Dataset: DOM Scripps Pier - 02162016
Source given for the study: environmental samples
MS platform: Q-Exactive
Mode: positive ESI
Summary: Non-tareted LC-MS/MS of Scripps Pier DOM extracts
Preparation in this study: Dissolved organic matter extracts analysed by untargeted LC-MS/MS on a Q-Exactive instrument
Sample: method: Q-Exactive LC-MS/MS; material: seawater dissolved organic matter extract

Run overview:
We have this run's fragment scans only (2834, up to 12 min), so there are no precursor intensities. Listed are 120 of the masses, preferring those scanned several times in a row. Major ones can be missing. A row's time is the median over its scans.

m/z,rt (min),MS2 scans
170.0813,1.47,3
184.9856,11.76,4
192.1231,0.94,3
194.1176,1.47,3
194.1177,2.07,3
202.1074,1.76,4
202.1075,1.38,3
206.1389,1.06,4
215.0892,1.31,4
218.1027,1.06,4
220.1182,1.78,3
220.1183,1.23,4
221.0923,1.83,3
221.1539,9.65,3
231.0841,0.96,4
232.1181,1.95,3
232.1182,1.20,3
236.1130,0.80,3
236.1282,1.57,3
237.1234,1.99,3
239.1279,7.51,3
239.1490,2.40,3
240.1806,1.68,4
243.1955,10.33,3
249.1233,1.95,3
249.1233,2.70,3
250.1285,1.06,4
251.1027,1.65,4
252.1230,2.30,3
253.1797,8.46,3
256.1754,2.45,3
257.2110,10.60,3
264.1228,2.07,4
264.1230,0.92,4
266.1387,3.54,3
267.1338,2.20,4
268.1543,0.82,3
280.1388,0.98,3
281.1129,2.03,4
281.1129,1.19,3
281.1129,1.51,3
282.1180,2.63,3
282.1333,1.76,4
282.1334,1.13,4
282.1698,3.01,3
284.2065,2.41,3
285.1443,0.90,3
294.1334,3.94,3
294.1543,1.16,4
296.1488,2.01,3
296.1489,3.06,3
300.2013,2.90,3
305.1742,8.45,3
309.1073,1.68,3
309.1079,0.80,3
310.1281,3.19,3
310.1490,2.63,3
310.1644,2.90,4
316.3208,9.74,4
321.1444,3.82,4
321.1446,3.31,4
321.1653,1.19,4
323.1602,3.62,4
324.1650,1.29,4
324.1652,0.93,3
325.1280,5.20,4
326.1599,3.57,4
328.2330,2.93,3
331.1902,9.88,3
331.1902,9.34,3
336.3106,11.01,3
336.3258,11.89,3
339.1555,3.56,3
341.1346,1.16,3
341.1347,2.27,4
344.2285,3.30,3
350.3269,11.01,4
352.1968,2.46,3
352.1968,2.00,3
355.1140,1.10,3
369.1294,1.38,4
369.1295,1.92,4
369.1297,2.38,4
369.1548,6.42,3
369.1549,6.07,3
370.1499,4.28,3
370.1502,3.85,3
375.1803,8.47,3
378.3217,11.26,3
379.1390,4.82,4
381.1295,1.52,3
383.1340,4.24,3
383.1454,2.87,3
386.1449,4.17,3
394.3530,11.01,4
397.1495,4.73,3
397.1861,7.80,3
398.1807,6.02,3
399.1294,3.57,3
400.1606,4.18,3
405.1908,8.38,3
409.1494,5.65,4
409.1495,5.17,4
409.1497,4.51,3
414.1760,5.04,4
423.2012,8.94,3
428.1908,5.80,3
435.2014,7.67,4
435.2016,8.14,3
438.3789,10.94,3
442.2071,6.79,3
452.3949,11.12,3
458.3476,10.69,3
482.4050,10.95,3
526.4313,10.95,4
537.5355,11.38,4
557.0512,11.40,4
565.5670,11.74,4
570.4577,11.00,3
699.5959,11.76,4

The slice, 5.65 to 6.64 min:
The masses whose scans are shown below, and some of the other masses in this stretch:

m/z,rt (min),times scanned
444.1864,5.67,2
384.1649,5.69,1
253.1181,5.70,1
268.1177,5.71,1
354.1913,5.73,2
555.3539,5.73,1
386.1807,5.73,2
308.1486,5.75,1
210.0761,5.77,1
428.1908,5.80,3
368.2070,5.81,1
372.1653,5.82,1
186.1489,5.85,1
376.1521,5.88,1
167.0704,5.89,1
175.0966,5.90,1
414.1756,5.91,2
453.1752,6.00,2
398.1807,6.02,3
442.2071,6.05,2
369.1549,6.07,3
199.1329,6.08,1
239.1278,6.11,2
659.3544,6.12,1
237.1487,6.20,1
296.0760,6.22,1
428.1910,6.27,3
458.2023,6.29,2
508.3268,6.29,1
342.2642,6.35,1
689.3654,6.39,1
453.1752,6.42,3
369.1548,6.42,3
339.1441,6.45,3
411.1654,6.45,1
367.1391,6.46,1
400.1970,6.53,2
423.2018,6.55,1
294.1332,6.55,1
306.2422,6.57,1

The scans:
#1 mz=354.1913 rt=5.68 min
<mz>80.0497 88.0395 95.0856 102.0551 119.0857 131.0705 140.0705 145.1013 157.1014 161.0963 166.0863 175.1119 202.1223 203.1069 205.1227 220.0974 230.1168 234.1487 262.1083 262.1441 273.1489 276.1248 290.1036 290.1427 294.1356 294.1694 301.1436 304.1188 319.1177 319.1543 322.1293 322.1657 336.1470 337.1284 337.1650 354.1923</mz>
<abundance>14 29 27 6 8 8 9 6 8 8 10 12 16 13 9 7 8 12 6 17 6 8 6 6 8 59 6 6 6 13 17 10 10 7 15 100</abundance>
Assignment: Ion formula C18H28NO6+; adduct and structure open.
Fragment ions:
- 354.1923 C18H28NO6+ (precursor)
- 337.1650 C18H25O6+ (NH3 lost)
- 322.1657 C17H24NO5+ (CH4O lost)
- 319.1543 C18H23O5+ (H2O + NH3 lost)
- 301.1436 C18H21O4+ (2 H2O + NH3 lost)
- 294.1694 C16H24NO4+ (C2H4O2 lost)
- 273.1489 C17H21O3+
- 262.1441 C15H20NO3+ (C3H8O3 lost)
- 234.1487 C14H20NO2+
- 220.0974 C12H14NO3+
- 205.1227 C13H17O2+
- 203.1069 C13H15O2+
- 202.1223 C13H16NO+
- 175.1119 C12H15O+
- 166.0863 C9H12NO2+
- 161.0963 C11H13O+
- 157.1014 C12H13+
- 145.1013 C11H13+
- 140.0705 C7H10NO2+
- 131.0705 C6H11O3+
- 119.0857 C9H11+
- 102.0551 C4H8NO2+
- 95.0856 C7H11+
- 88.0395 C3H6NO2+
- 80.0497 C5H6N+

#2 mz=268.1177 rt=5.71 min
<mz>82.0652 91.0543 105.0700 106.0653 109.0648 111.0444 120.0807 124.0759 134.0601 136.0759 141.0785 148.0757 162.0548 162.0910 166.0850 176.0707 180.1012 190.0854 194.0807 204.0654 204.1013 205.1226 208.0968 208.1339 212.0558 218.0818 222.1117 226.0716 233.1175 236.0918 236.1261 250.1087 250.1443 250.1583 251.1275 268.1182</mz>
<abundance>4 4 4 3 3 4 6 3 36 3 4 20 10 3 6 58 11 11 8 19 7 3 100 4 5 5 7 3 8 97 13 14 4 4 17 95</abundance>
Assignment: Ion formula C13H18NO5+; adduct and structure open.
Chance of each structure for C13H17NO5 [M+H]+:
- COC(=O)CCc1c[nH]c(C(C)=O)c1CC(=O)OC (0.04)
- COC(=O)CCCC1C=CN(C(=O)OC)C=C1C=O (0.04)
- COC(=O)CCc1c[nH]c(C=O)c1C(C)C(=O)OC (0.03)
- other (0.89)
Fragment ions:
- 268.1182 C13H18NO5+ (precursor)
- 236.0918 C12H14NO4+ (CH4O lost)
- 222.1117 C12H16NO3+ (CH2O2 lost)
- 218.0818 C12H12NO3+
- 212.0558 C9H10NO5+ (C4H8 lost)
- 208.0968 C11H14NO3+ (C2H4O2 lost)
- 204.1013 C12H14NO2+ (CH2O2 + H2O lost)
- 204.0654 C11H10NO3+
- 194.0807 C10H12NO3+ (C3H6O2 lost)
- 180.1012 C10H14NO2+ (C3H4O3 lost)
- 176.0707 C10H10NO2+ (C3H8O3 lost)
- 162.0548 C9H8NO2+
- 148.0757 C9H10NO+
- 134.0601 C8H8NO+
- 120.0807 C8H10N+
- 111.0444 C6H7O2+
- 82.0652 C5H8N+

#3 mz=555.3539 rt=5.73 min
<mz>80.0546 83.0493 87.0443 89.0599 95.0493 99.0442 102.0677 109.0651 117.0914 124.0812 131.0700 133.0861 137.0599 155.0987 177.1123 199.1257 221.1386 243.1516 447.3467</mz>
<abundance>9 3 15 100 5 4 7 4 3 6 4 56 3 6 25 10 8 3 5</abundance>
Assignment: Low-mass fragments fit 133.0861 C6H13O3+, 89.0599 C4H9O2+, 87.0443 C4H7O2+.

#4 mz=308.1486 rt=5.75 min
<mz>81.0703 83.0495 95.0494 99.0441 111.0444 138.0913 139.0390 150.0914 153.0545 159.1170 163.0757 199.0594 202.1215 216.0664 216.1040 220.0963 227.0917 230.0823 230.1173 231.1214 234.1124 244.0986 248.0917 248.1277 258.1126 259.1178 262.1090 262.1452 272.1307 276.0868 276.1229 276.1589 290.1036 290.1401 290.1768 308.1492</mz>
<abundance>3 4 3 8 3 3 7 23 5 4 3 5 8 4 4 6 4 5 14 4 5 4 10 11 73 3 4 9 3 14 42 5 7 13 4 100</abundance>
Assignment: Likely formula C16H21NO5 ([M+H]+, ion C16H22NO5+).
Fragment ions:
- 308.1492 C16H22NO5+ (precursor)
- 276.1229 C15H18NO4+ (CH4O lost)
- 258.1126 C15H16NO3+
- 248.1277 C14H18NO3+ (C2H4O2 lost)
- 248.0917 C13H14NO4+ (C3H8O lost)
- 234.1124 C13H16NO3+ (C3H6O2 lost)
- 230.1173 C14H16NO2+ (C2H6O3 lost)
- 230.0823 C13H12NO3+
- 227.0917 C11H15O5+ (C5H7N lost)
- 220.0963 C12H14NO3+ (C4H8O2 lost)
- 199.0594 C9H11O5+
- 163.0757 C10H11O2+
- 159.1170 C12H15+
- 153.0545 C8H9O3+
- 150.0914 C9H12NO+
- 139.0390 C7H7O3+
- 138.0913 C8H12NO+
- 111.0444 C6H7O2+
- 99.0441 C5H7O2+
- 95.0494 C6H7O+
- 83.0495 C5H7O+
- 81.0703 C6H9+

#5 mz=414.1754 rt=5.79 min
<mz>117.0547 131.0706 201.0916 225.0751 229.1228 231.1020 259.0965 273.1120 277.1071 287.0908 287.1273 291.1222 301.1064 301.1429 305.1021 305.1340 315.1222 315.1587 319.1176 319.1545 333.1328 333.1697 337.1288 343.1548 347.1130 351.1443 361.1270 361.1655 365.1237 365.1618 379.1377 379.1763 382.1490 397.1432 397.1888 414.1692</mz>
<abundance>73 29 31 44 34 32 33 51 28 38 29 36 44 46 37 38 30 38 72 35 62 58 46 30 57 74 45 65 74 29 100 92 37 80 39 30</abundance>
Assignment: Ion formula C19H28NO9+; adduct and structure open.
Fragment ions:
- 382.1490 C18H24NO8+ (CH4O lost)
- 365.1237 C18H21O8+
- 351.1443 C18H23O7+ (CH5NO2 lost)
- 347.1130 C18H19O7+
- 337.1288 C17H21O7+ (C2H7NO2 lost)
- 333.1328 C18H21O6+
- 319.1545 C18H23O5+ (CH5NO4 lost)
- 319.1176 C17H19O6+
- 315.1222 C18H19O5+
- 305.1021 C16H17O6+
- 301.1429 C18H21O4+
- 301.1064 C17H17O5+
- 291.1222 C16H19O5+
- 287.1273 C17H19O4+
- 287.0908 C16H15O5+
- 277.1071 C15H17O5+
- 273.1120 C16H17O4+
- 231.1020 C14H15O3+
- 229.1228 C15H17O2+
- 225.0751 C11H13O5+
- 201.0916 C13H13O2+
- 131.0706 C6H11O3+
- 117.0547 C5H9O3+

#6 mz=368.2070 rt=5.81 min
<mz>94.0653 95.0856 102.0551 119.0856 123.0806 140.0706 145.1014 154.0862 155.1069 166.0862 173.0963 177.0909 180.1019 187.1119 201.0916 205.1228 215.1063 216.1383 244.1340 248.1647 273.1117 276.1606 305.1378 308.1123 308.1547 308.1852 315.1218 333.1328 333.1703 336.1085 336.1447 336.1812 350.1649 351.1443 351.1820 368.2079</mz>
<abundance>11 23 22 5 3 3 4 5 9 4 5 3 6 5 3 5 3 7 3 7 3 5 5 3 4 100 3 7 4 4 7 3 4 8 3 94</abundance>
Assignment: Likely formula C19H29NO6 ([M+H]+, ion C19H30NO6+).
Fragment ions:
- 368.2079 C19H30NO6+ (precursor)
- 333.1703 C19H25O5+ (H2O + NH3 lost)
- 308.1852 C17H26NO4+ (C2H4O2 lost)
- 305.1378 C17H21O5+
- 276.1606 C16H22NO3+ (C3H8O3 lost)
- 248.1647 C15H22NO2+
- 216.1383 C14H18NO+
- 205.1228 C13H17O2+
- 187.1119 C13H15O+
- 180.1019 C10H14NO2+
- 173.0963 C12H13O+
- 155.1069 C9H15O2+
- 154.0862 C8H12NO2+
- 119.0856 C9H11+
- 102.0551 C4H8NO2+
- 95.0856 C7H11+
- 94.0653 C6H8N+

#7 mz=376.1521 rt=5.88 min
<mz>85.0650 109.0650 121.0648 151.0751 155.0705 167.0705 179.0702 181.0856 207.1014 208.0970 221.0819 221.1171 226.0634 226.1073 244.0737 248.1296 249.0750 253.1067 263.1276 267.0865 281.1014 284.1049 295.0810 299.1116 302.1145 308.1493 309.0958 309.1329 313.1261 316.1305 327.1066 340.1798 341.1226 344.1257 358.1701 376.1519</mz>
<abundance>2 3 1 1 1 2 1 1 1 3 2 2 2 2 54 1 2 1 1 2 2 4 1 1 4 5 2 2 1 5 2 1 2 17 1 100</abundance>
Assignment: Mass differences fit CH4O to 344.1257. Low-mass fragments fit 109.0650 C7H9O+. Tentative formulas, best first: C16H27NO7P+ 0.11.

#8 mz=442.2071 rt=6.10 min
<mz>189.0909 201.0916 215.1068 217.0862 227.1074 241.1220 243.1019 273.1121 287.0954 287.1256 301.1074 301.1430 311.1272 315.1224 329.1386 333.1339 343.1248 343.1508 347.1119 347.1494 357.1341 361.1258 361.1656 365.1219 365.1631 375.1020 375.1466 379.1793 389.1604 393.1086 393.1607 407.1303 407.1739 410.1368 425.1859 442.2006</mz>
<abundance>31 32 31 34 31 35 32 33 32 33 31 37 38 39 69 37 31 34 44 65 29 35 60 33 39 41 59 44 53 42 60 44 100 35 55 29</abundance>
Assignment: Tentative composition C21H32NO9+. This ion alone may not settle the call.

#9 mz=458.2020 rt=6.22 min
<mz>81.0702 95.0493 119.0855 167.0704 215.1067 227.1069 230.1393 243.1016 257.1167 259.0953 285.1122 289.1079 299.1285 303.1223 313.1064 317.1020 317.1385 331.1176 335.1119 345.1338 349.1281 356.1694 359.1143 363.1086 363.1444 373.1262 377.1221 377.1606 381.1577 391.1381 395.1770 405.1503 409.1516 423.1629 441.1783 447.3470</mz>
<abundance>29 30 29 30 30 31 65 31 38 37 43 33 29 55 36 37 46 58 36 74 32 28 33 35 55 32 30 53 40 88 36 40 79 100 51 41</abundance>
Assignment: Ion formula C21H32NO10+; adduct and structure open. A better scan would help confirm this.
Fragment ions:
- 391.1381 C20H23O8+
- 377.1606 C20H25O7+
- 377.1221 C19H21O8+
- 363.1444 C19H23O7+
- 363.1086 C18H19O8+
- 349.1281 C18H21O7+
- 345.1338 C19H21O6+
- 331.1176 C18H19O6+
- 317.1385 C18H21O5+
- 313.1064 C18H17O5+
- 299.1285 C18H19O4+
- 243.1016 C15H15O3+
- 230.1393 C11H20NO4+
- 227.1069 C15H15O2+
- 215.1067 C14H15O2+
- 167.0704 C9H11O3+
- 119.0855 C9H11+
- 95.0493 C6H7O+
- 81.0702 C6H9+

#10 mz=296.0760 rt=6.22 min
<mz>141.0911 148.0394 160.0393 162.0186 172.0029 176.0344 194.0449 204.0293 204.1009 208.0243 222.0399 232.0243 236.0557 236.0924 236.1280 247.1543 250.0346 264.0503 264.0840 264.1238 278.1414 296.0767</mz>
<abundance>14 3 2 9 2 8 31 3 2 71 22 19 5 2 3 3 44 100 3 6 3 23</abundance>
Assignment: Mass differences fit CH4O to 264.0503, C2H6O to 250.0346. Tentative formulas, best first: C13H14NO7+ 0.71. The first would be C13H13NO7 as [M+H]+. Assuming C13H14NO7+: peaks explained: 264.0503 C12H10NO6+, 250.0346 C11H8NO6+, 236.0557 C11H10NO5+, 232.0243 C11H6NO5+, 222.0399 C10H8NO5+, 208.0243 C9H6NO5+, 194.0449 C9H8NO4+, 176.0344 C9H6NO3+.

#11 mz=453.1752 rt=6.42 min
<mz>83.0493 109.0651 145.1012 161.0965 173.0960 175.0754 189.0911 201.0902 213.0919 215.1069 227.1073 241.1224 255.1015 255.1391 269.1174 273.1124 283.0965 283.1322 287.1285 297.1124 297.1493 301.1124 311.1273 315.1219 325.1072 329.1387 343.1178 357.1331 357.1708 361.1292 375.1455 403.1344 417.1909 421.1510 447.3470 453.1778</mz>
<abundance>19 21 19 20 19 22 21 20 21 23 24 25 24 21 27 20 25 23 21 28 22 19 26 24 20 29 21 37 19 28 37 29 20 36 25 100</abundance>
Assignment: Likely formula C22H28O10 ([M+H]+, ion C22H29O10+).
Fragment ions:
- 453.1778 C22H29O10+ (precursor)
- 421.1510 C21H25O9+ (CH4O lost)
- 375.1455 C20H23O7+ (C2H6O3 lost)
- 361.1292 C19H21O7+ (C3H8O3 lost)
- 357.1708 C21H25O5+ (CH4O5 lost)
- 357.1331 C20H21O6+
- 343.1178 C19H19O6+
- 329.1387 C19H21O5+
- 325.1072 C19H17O5+
- 315.1219 C18H19O5+
- 311.1273 C19H19O4+
- 301.1124 C10H21O10+
- 297.1493 C19H21O3+
- 287.1285 C17H19O4+
- 283.1322 C18H19O3+
- 273.1124 C16H17O4+
- 269.1174 C17H17O3+
- 255.1391 C17H19O2+
- 255.1015 C16H15O3+
- 241.1224 C16H17O2+
- 227.1073 C15H15O2+
- 215.1069 C14H15O2+
- 213.0919 C14H13O2+
- 189.0911 C12H13O2+
- 175.0754 C11H11O2+
- 173.0960 C12H13O+
- 161.0965 C11H13O+
- 145.1012 C11H13+
- 109.0651 C7H9O+
- 83.0493 C5H7O+

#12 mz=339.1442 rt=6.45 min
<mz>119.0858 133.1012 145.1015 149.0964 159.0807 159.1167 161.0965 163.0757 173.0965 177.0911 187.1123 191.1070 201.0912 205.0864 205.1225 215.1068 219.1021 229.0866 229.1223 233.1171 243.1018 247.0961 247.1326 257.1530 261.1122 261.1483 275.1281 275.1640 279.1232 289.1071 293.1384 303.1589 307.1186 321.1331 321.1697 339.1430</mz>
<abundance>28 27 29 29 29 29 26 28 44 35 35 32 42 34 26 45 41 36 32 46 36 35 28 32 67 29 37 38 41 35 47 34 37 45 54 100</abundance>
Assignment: Likely formula C17H22O7 ([M+H]+, ion C17H23O7+).
Fragment ions:
- 339.1430 C17H23O7+ (precursor)
- 321.1331 C17H21O6+ (H2O lost)
- 307.1186 C16H19O6+ (CH4O lost)
- 293.1384 C16H21O5+ (CH2O2 lost)
- 289.1071 C16H17O5+
- 279.1232 C15H19O5+ (C2H4O2 lost)
- 275.1281 C16H19O4+ (CH2O2 + H2O lost)
- 261.1483 C16H21O3+ (CH2O4 lost)
- 261.1122 C15H17O4+ (C2H6O3 lost)
- 247.1326 C15H19O3+ (C2H4O4 lost)
- 247.0961 C14H15O4+ (C3H8O3 lost)
- 243.1018 C15H15O3+
- 233.1171 C14H17O3+
- 229.1223 C15H17O2+
- 229.0866 C14H13O3+
- 219.1021 C13H15O3+
- 215.1068 C14H15O2+
- 205.1225 C13H17O2+
- 205.0864 C12H13O3+
- 201.0912 C13H13O2+
- 191.1070 C12H15O2+
- 187.1123 C13H15O+
- 177.0911 C11H13O2+
- 173.0965 C12H13O+
- 163.0757 C10H11O2+
- 161.0965 C11H13O+
- 159.1167 C12H15+
- 159.0807 C11H11O+
- 149.0964 C10H13O+
- 145.1015 C11H13+
- 133.1012 C10H13+
- 119.0858 C9H11+

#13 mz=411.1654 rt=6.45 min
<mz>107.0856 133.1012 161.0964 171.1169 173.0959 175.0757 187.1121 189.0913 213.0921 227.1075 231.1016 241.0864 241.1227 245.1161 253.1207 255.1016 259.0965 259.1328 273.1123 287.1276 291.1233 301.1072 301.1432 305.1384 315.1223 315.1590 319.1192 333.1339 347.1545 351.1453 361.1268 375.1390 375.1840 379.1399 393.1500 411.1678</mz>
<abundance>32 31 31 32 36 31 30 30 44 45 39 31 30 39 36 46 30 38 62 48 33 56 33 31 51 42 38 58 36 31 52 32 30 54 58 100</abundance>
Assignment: Likely formula C20H26O9 ([M+H]+, ion C20H27O9+).
Fragment ions:
- 411.1678 C20H27O9+ (precursor)
- 379.1399 C19H23O8+ (CH4O lost)
- 351.1453 C18H23O7+ (C2H4O2 lost)
- 333.1339 C18H21O6+ (C2H6O3 lost)
- 315.1590 C19H23O4+ (CH4O5 lost)
- 315.1223 C18H19O5+
- 305.1384 C17H21O5+
- 301.1432 C18H21O4+
- 301.1072 C17H17O5+
- 291.1233 C16H19O5+
- 287.1276 C17H19O4+
- 273.1123 C16H17O4+
- 259.1328 C16H19O3+
- 259.0965 C15H15O4+
- 241.1227 C16H17O2+
- 231.1016 C14H15O3+
- 227.1075 C15H15O2+
- 213.0921 C14H13O2+
- 189.0913 C12H13O2+
- 187.1121 C13H15O+
- 175.0757 C11H11O2+
- 173.0959 C12H13O+
- 171.1169 C13H15+
- 161.0964 C11H13O+
- 133.1012 C10H13+
- 107.0856 C8H11+

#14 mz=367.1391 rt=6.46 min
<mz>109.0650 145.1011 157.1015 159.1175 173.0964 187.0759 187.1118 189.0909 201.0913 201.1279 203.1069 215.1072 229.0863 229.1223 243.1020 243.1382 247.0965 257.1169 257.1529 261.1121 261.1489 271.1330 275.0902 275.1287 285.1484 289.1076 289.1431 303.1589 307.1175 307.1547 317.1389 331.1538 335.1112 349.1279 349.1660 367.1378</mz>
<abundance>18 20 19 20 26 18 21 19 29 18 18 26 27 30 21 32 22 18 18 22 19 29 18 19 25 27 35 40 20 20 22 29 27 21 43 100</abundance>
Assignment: Likely formula C18H22O8 ([M+H]+, ion C18H23O8+).
Fragment ions:
- 367.1378 C18H23O8+ (precursor)
- 349.1279 C18H21O7+ (H2O lost)
- 307.1175 C16H19O6+ (C2H4O2 lost)
- 289.1431 C17H21O4+ (CH2O4 lost)
- 289.1076 C16H17O5+ (C2H6O3 lost)
- 275.1287 C16H19O4+ (C2H4O4 lost)
- 271.1330 C17H19O3+ (CH4O5 lost)
- 261.1489 C16H21O3+
- 261.1121 C15H17O4+
- 257.1169 C16H17O3+
- 247.0965 C14H15O4+
- 243.1382 C16H19O2+
- 243.1020 C15H15O3+
- 229.1223 C15H17O2+
- 229.0863 C14H13O3+
- 215.1072 C14H15O2+
- 203.1069 C13H15O2+
- 201.1279 C14H17O+
- 201.0913 C13H13O2+
- 189.0909 C12H13O2+
- 187.1118 C13H15O+
- 187.0759 C12H11O2+
- 173.0964 C12H13O+
- 159.1175 C12H15+
- 157.1015 C12H13+
- 145.1011 C11H13+
- 109.0650 C7H9O+

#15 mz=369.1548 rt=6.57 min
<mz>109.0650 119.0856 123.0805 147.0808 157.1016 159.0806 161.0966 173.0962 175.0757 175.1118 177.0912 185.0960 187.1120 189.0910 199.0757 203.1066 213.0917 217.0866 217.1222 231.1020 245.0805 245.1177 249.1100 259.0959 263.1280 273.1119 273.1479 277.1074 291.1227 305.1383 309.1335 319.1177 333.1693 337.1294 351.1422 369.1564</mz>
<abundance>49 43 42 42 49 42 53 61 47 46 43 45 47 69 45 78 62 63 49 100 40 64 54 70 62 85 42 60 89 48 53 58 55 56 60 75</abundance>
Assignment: Likely formula C18H24O8 ([M+H]+, ion C18H25O8+).
Fragment ions:
- 369.1564 C18H25O8+ (precursor)
- 337.1294 C17H21O7+ (CH4O lost)
- 319.1177 C17H19O6+
- 309.1335 C16H21O6+ (C2H4O2 lost)
- 305.1383 C17H21O5+ (CH2O2 + H2O lost)
- 291.1227 C16H19O5+ (C2H6O3 lost)
- 277.1074 C15H17O5+ (C3H8O3 lost)
- 273.1479 C17H21O3+ (CH4O5 lost)
- 273.1119 C16H17O4+
- 263.1280 C15H19O4+
- 259.0959 C15H15O4+
- 245.1177 C15H17O3+
- 231.1020 C14H15O3+
- 217.1222 C14H17O2+
- 217.0866 C13H13O3+
- 203.1066 C13H15O2+
- 199.0757 C13H11O2+
- 189.0910 C12H13O2+
- 187.1120 C13H15O+
- 185.0960 C13H13O+
- 177.0912 C11H13O2+
- 175.1118 C12H15O+
- 175.0757 C11H11O2+
- 173.0962 C12H13O+
- 161.0966 C11H13O+
- 159.0806 C11H11O+
- 157.1016 C12H13+
- 147.0808 C10H11O+
- 123.0805 C8H11O+
- 119.0856 C9H11+
- 109.0650 C7H9O+

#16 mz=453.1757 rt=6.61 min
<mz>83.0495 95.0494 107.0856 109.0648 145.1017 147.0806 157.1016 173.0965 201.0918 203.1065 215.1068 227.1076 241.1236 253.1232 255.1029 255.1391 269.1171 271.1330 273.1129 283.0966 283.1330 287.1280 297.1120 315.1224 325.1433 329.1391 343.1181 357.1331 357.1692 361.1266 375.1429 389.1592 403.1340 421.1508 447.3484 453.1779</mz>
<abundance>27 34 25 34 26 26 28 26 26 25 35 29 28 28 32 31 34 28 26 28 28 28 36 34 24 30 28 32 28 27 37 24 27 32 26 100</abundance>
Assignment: Tentative composition C22H29O10+.
Fragment ions:
- 453.1779 C22H29O10+ (precursor)
- 421.1508 C21H25O9+ (CH4O lost)
- 389.1592 C21H25O7+ (CH2O2 + H2O lost)
- 375.1429 C20H23O7+ (C2H6O3 lost)
- 357.1692 C21H25O5+ (CH4O5 lost)
- 357.1331 C20H21O6+
- 343.1181 C19H19O6+
- 329.1391 C19H21O5+
- 325.1433 C20H21O4+
- 315.1224 C18H19O5+
- 287.1280 C17H19O4+
- 283.1330 C18H19O3+
- 273.1129 C16H17O4+
- 271.1330 C17H19O3+
- 269.1171 C17H17O3+
- 255.1391 C17H19O2+
- 253.1232 C17H17O2+
- 227.1076 C15H15O2+
- 215.1068 C14H15O2+
- 203.1065 C13H15O2+
- 201.0918 C13H13O2+
- 173.0965 C12H13O+
- 157.1016 C12H13+
- 147.0806 C10H11O+
- 145.1017 C11H13+
- 109.0648 C7H9O+
- 107.0856 C8H11+
- 95.0494 C6H7O+
- 83.0495 C5H7O+

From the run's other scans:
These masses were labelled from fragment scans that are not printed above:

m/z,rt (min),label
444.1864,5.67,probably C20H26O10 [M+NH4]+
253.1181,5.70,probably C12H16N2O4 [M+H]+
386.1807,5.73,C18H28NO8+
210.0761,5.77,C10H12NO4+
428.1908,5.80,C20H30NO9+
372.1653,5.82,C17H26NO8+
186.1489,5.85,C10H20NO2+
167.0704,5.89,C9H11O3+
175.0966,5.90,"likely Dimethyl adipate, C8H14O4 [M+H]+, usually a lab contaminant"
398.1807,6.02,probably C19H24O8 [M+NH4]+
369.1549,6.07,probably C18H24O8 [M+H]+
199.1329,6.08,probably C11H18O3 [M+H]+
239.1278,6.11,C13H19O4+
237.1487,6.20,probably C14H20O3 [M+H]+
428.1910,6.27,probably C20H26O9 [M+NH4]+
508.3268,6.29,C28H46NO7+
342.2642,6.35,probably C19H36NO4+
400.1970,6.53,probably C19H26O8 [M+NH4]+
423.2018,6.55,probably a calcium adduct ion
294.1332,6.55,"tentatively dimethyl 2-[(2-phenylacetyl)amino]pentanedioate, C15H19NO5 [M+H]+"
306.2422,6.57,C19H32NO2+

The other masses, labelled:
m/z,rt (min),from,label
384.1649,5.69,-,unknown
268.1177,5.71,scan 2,C13H18NO5+
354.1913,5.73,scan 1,C18H28NO6+
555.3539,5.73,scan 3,unknown
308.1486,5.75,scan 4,probably C16H21NO5 [M+H]+
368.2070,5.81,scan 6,probably C19H29NO6 [M+H]+
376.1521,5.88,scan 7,unknown
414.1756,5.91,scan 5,C19H28NO9+
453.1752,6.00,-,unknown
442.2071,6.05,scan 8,tentatively C21H32NO9+
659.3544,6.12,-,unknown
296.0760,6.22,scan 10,unknown
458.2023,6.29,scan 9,probably C21H32NO10+
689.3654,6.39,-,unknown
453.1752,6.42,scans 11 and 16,probably C22H28O10 [M+H]+
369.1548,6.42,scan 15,probably C18H24O8 [M+H]+
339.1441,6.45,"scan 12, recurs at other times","probably C17H22O7 [M+H]+ (perhaps background, or a peak's tail)"
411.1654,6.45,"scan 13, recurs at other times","probably C20H26O9 [M+H]+ (perhaps background, or a peak's tail)"
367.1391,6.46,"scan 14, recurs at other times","probably C18H22O8 [M+H]+ (perhaps background, or a peak's tail)"